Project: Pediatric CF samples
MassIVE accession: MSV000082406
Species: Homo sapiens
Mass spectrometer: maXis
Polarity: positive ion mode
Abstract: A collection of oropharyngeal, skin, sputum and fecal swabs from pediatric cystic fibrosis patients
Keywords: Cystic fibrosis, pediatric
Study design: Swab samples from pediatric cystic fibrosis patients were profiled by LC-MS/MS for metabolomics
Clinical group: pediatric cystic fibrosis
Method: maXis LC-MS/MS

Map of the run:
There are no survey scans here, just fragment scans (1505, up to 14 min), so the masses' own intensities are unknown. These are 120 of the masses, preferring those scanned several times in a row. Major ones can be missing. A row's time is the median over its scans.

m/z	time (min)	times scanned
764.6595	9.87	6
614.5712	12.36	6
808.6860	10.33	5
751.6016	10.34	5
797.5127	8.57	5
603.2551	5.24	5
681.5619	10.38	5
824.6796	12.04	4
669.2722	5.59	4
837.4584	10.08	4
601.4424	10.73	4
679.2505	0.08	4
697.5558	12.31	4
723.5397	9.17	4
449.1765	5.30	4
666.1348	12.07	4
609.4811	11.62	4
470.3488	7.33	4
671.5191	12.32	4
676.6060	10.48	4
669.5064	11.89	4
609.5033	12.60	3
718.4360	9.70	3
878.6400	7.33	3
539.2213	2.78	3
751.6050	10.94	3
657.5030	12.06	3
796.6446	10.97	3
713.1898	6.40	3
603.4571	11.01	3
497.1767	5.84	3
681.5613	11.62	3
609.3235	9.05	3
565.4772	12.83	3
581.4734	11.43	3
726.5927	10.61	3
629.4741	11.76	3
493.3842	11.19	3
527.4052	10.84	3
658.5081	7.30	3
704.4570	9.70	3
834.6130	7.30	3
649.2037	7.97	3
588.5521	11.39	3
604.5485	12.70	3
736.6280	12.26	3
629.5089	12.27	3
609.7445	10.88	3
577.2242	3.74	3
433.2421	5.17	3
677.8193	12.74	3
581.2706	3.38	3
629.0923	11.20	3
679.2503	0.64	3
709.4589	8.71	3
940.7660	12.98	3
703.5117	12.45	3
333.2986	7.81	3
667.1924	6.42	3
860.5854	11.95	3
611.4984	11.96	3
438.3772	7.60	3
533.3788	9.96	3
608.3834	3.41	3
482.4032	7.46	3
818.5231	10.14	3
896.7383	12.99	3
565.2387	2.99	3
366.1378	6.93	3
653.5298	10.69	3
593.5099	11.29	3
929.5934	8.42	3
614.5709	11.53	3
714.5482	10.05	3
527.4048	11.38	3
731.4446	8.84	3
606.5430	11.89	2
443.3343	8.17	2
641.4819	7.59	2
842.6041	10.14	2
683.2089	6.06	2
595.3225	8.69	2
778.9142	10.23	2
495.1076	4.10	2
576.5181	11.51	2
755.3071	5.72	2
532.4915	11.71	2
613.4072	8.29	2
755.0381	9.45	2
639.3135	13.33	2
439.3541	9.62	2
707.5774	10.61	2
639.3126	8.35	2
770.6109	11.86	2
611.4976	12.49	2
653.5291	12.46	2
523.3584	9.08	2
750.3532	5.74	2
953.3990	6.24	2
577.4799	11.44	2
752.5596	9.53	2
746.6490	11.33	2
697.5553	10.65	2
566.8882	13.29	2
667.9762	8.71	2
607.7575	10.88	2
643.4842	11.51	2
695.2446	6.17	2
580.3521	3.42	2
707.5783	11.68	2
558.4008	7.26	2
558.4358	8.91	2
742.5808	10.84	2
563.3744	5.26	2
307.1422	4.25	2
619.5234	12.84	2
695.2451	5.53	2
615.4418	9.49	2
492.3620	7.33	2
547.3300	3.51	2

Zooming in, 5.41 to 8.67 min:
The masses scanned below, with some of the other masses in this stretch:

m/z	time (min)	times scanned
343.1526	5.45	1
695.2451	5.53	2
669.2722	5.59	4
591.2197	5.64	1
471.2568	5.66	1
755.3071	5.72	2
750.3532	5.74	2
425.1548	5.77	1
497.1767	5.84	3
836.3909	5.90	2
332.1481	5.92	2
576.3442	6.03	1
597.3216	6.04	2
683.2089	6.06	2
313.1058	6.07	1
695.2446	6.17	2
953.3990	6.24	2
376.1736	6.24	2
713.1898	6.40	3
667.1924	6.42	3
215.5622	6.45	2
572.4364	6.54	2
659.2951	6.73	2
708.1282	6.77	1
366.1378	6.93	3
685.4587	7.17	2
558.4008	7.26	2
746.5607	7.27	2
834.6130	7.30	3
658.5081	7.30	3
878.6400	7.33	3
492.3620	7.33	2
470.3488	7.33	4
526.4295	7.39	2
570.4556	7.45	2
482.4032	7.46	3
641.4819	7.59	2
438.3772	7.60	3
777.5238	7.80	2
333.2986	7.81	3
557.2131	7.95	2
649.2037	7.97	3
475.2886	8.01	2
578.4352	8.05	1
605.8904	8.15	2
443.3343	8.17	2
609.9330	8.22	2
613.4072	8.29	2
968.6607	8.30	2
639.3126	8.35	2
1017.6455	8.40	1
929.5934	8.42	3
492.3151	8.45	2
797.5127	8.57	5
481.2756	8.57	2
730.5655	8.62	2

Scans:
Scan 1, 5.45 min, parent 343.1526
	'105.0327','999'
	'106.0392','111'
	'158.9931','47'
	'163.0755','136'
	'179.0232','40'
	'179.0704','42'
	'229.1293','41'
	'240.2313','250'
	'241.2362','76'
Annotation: Likely formula C20H22O5 ([M+H]+, ion C20H23O5+). (p = 0.93). Likely class: Benzene and substituted derivatives.
Possible structures for C20H22O5 [M+H]+ (probability):
Di(propylene glycol) dibenzoate, CC(COCC(C)OC(=O)c1ccccc1)OC(=O)c1ccccc1 (0.20)
2-(2-benzoyloxypropoxy)propyl benzoate, CC(COC(=O)c1ccccc1)OCC(C)OC(=O)c1ccccc1 (0.07)
something else (0.73)
Annotated peaks:
179.0704 C10H11O3+
163.0755 C10H11O2+
105.0327 C7H5O+

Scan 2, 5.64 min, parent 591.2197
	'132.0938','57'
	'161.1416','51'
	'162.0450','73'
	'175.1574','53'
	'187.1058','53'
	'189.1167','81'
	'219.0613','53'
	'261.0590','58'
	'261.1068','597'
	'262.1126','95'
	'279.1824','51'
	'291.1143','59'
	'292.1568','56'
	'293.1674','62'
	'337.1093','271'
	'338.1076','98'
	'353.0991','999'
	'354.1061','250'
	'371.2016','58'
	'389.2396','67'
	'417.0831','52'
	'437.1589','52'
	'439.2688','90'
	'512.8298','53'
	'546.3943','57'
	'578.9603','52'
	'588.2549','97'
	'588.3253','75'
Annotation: Ion formula probably C31H36NaO10+. This scan alone may not settle the call. (p = 0.73).
Annotated peaks:
437.1589 C25H25O7+
354.1061 C18H19NaO6+•
337.1093 C11H22NaO10+
261.0590 C10H13O8+
219.0613 C10H12NaO4+

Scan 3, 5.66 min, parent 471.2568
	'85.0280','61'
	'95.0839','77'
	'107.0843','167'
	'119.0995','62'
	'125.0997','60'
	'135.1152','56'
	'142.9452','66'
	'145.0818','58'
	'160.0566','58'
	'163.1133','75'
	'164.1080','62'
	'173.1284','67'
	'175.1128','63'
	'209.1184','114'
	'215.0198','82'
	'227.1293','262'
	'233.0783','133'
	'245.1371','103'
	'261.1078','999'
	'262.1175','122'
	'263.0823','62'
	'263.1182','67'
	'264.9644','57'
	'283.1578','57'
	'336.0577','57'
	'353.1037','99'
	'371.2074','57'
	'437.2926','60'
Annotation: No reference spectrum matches. No formula scored well. Low-mass fragments fit 85.0280 C4H5O2+.

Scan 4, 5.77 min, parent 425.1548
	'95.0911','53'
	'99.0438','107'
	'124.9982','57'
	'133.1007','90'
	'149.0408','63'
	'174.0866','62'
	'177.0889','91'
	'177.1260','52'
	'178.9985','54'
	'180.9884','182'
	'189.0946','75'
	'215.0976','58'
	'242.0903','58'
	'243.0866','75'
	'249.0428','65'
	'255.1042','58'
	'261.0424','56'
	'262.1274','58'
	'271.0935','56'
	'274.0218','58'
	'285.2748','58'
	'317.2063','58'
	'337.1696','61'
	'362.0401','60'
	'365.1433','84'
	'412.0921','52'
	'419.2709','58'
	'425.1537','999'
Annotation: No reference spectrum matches. No formula scored well. Low-mass fragments fit 174.0866 C6H12N3O3+, 133.1007 C10H13+, 99.0438 C5H7O2+.

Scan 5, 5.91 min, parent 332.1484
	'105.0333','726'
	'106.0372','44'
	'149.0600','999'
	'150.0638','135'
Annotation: [M+NH4]+ of C18H18O5: Diethylene glycol dibenzoate, O=C(OCCOCCOC(=O)c1ccccc1)c1ccccc1. (p = 0.94). Likely class: Benzene and substituted derivatives.
Possible structures for C18H18O5 [M+NH4]+ (probability):
Diethylene glycol dibenzoate, O=C(OCCOCCOC(=O)c1ccccc1)c1ccccc1 (0.94)
something else (0.06)
Annotated peaks:
149.0600 C9H9O2+ (piece *CCOC(=O)c1ccccc1)
105.0333 C7H5O+ benzoyl

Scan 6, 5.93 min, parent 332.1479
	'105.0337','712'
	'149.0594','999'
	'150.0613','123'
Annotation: [M+NH4]+ of C18H18O5: Diethylene glycol dibenzoate, O=C(OCCOCCOC(=O)c1ccccc1)c1ccccc1. (p = 0.95). Likely class: Benzene and substituted derivatives.
Possible structures for C18H18O5 [M+NH4]+ (probability):
Diethylene glycol dibenzoate, O=C(OCCOCCOC(=O)c1ccccc1)c1ccccc1 (0.95)
something else (0.05)
Annotated peaks:
149.0594 C9H9O2+ (piece *CCOC(=O)c1ccccc1)
105.0337 C7H5O+ benzoyl

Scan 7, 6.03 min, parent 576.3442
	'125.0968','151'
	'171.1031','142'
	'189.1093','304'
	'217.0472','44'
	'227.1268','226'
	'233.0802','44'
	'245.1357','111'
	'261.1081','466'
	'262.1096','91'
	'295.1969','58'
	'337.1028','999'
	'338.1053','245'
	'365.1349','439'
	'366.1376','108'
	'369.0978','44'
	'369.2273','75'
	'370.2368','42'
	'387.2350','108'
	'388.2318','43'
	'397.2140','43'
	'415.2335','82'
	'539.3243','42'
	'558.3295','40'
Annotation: Ion formula probably C29H51O11+. The selected precursor is its M+1 isotope peak.

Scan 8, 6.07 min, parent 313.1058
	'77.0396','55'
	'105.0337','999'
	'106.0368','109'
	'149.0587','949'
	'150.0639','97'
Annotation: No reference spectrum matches. Candidate ion formulas, none certain: C10H21N2O7S+, score 0.10.

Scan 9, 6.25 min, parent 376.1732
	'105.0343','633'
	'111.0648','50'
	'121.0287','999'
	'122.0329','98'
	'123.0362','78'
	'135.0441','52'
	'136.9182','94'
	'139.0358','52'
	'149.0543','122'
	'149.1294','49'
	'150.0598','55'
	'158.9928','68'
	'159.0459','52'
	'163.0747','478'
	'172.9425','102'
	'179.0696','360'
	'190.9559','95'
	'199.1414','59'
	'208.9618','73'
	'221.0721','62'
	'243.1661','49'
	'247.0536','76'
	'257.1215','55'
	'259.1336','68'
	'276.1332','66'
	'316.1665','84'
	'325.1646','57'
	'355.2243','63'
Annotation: The ion is C20H26NO6+. (p = 0.97).
Annotated peaks:
179.0696 C10H11O3+
163.0747 C10H11O2+
158.9928 C5H3O6+
135.0441 C8H7O2+
121.0287 C7H5O2+

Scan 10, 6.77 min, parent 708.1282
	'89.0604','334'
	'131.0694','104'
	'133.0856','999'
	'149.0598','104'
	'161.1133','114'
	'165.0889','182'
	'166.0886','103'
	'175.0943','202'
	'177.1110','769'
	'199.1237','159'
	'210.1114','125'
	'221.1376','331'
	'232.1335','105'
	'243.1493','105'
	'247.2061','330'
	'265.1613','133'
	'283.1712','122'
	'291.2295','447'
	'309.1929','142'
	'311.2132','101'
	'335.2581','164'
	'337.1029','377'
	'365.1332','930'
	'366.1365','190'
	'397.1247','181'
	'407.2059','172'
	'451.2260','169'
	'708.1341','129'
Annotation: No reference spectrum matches. No formula scored well. Low-mass fragments fit 133.0856 C6H13O3+.

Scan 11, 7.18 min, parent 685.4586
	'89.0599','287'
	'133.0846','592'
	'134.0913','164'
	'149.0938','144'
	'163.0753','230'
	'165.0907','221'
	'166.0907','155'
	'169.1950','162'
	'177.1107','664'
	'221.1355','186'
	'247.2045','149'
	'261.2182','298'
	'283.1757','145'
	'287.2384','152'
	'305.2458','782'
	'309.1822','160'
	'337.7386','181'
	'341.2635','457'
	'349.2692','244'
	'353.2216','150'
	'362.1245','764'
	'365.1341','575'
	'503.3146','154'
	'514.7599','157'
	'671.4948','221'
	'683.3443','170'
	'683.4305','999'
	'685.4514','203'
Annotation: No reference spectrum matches. No formula scored well. Low-mass fragments fit 169.1950 C12H25+, 89.0599 C4H9O2+.

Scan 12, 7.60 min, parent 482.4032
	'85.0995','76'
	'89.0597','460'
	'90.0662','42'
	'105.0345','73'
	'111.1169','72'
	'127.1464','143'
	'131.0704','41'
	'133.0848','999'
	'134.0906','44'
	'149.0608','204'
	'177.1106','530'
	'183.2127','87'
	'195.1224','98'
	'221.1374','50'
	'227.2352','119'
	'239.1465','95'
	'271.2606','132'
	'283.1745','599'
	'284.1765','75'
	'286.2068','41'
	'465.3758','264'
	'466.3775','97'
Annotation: Likely formula C25H52O7 ([M+NH4]+, ion C25H56NO7+). (p = 0.95). Likely class: Organooxygen compounds.
Annotated peaks:
465.3758 C25H53O7+ (NH3 lost)
283.1745 C12H27O7+
227.2352 C15H31O+
195.1224 C8H19O5+
131.0704 C6H11O3+
111.1169 C8H15+

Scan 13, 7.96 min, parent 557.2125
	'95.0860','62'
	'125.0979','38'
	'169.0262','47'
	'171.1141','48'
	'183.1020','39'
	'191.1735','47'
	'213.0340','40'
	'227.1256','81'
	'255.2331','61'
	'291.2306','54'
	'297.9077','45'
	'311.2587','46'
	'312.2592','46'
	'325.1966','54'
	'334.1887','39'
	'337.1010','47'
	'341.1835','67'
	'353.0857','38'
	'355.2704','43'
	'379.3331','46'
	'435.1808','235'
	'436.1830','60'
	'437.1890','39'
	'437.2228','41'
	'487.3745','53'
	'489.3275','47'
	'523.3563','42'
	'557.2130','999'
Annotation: Ion formula probably C31H34NaO8+. This scan alone may not settle the call.

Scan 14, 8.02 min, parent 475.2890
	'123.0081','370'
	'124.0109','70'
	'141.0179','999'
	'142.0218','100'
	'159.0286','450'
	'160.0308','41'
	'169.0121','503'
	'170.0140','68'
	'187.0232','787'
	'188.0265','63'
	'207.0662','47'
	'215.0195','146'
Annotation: Likely formula C24H42O9 ([M+H]+, ion C24H43O9+). (p = 0.94). Likely class: Carboxylic acids and derivatives.
Possible structures for C24H42O9 [M+H]+ (probability):
CCCCOC(=O)CC(C(=O)OCCCC)C(C(=O)OCCCC)C(O)C(=O)OCCCC (in silico) (0.12)
something else (0.88)
Annotated peaks:
187.0232 C7H7O6+
169.0121 C7H5O5+
159.0286 C6H7O5+
141.0179 C6H5O4+

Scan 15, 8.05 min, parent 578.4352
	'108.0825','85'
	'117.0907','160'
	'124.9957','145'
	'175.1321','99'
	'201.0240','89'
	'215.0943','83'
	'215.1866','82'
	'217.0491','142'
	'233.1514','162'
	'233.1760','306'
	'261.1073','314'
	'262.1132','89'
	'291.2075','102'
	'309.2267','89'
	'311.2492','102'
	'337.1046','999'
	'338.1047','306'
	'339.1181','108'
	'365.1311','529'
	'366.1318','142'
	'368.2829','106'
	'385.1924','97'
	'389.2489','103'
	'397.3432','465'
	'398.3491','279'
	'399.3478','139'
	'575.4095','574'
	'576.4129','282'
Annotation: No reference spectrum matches. No formula scored well. Low-mass fragments fit 117.0907 C6H13O2+.

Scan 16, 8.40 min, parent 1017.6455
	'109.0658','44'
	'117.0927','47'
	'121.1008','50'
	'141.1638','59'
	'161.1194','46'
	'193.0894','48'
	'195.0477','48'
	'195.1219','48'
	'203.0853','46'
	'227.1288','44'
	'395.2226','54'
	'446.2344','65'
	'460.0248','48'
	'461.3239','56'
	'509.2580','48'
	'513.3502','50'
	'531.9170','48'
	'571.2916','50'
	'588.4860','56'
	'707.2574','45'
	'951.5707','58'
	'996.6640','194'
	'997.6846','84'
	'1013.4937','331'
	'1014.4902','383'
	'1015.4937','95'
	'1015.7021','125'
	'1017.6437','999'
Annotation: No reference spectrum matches. No formula scored well. Low-mass fragments fit 141.1638 C10H21+, 121.1008 C9H13+.

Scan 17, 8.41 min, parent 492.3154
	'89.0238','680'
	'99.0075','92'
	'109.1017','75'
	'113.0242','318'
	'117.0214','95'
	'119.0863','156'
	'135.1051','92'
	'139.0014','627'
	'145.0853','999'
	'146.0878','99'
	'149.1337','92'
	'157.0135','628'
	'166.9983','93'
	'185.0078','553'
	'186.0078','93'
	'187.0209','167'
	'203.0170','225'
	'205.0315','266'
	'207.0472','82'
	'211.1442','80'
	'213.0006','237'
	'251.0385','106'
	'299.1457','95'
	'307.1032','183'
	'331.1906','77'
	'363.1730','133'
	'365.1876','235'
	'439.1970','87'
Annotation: Likely formula C24H42O9 ([M+NH4]+, ion C24H46NO9+). (p = 0.91).
Annotated peaks:
251.0385 C8H11O9+
203.0170 C7H7O7+
185.0078 C7H5O6+
157.0135 C6H5O5+
145.0853 C7H13O3+
109.1017 C8H13+
99.0075 C4H3O3+
89.0238 C3H5O3+

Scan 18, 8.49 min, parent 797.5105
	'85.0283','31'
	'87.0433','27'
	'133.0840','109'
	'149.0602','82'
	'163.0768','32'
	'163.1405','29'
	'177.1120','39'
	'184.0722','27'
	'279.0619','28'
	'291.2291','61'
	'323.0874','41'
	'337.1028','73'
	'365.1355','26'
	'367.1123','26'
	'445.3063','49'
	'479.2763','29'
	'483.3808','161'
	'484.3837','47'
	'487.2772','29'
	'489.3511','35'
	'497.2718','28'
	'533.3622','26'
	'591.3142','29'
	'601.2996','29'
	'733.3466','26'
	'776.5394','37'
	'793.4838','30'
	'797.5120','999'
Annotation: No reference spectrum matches. No formula scored well. Low-mass fragments fit 87.0433 C4H7O2+, 85.0283 C4H5O2+.

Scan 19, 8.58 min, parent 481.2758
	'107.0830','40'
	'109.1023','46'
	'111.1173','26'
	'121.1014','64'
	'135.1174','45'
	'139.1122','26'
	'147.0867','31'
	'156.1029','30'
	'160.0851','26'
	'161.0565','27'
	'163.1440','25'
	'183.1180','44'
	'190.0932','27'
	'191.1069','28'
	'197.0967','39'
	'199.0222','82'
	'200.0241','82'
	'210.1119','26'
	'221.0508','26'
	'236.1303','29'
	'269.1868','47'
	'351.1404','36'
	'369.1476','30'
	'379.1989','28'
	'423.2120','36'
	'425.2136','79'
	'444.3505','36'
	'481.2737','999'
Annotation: The ion is C24H42NaO8+. Another ion of the same compound would help confirm this.

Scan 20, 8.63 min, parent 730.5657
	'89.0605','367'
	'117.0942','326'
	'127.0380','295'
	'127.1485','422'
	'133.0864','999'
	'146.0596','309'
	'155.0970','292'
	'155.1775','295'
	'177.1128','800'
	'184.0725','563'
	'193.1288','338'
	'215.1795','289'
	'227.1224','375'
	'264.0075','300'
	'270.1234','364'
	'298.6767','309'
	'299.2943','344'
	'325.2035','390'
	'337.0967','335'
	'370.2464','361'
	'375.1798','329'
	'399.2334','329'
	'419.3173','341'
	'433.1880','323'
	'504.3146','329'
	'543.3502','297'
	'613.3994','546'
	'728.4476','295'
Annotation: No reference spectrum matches. No formula scored well. Low-mass fragments fit 127.1485 C9H19+.

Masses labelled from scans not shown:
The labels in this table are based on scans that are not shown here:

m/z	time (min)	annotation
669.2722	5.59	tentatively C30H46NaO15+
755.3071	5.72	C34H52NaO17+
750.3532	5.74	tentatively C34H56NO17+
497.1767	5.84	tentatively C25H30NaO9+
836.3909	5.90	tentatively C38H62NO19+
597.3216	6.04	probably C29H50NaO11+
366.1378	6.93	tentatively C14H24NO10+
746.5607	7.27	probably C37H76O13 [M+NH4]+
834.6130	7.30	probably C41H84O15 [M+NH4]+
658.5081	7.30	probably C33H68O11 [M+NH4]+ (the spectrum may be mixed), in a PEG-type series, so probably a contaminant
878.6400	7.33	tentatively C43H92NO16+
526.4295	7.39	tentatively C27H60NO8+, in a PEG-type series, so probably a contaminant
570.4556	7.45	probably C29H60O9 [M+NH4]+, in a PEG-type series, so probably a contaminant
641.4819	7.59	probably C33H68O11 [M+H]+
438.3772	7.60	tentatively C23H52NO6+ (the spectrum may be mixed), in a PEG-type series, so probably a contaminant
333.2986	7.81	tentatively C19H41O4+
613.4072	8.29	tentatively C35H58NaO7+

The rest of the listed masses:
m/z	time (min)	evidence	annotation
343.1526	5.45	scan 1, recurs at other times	probably C20H22O5 [M+H]+ (perhaps background, or a peak's tail)
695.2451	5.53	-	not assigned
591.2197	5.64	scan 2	tentatively C31H36NaO10+
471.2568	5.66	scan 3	not assigned
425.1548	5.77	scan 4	not assigned
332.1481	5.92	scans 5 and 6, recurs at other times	Diethylene glycol dibenzoate, C18H18O5 [M+NH4]+, usually a lab contaminant (perhaps background, or a peak's tail)
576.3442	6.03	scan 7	perhaps an isotope peak of C29H51O11+
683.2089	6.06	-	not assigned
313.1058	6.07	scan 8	not assigned
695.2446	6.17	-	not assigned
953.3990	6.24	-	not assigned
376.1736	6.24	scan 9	C20H26NO6+
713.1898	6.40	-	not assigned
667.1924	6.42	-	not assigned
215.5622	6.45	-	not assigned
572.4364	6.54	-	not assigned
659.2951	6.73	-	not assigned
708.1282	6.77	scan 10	not assigned
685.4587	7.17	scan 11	not assigned
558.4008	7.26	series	probably a PEG-type polymer or detergent, in a series with steps of C2H4O
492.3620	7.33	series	probably a PEG-type polymer or detergent, in a series with steps of C2H4O
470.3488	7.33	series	probably a PEG-type polymer or detergent, in a series with steps of C2H4O
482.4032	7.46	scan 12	probably C25H52O7 [M+NH4]+, in a PEG-type series, so probably a contaminant
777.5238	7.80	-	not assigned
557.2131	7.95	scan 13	tentatively C31H34NaO8+
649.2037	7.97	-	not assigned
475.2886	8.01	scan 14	probably C24H42O9 [M+H]+
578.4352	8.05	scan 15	not assigned
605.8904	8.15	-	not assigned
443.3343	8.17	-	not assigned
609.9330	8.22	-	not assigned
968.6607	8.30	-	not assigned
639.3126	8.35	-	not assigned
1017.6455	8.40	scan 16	not assigned
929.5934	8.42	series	probably a PEG-type polymer or detergent, in a series with steps of C2H4O
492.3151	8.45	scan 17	probably C24H42O9 [M+NH4]+
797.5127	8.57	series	probably a PEG-type polymer or detergent, in a series with steps of C2H4O
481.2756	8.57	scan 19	probably C24H42NaO8+
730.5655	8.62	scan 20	not assigned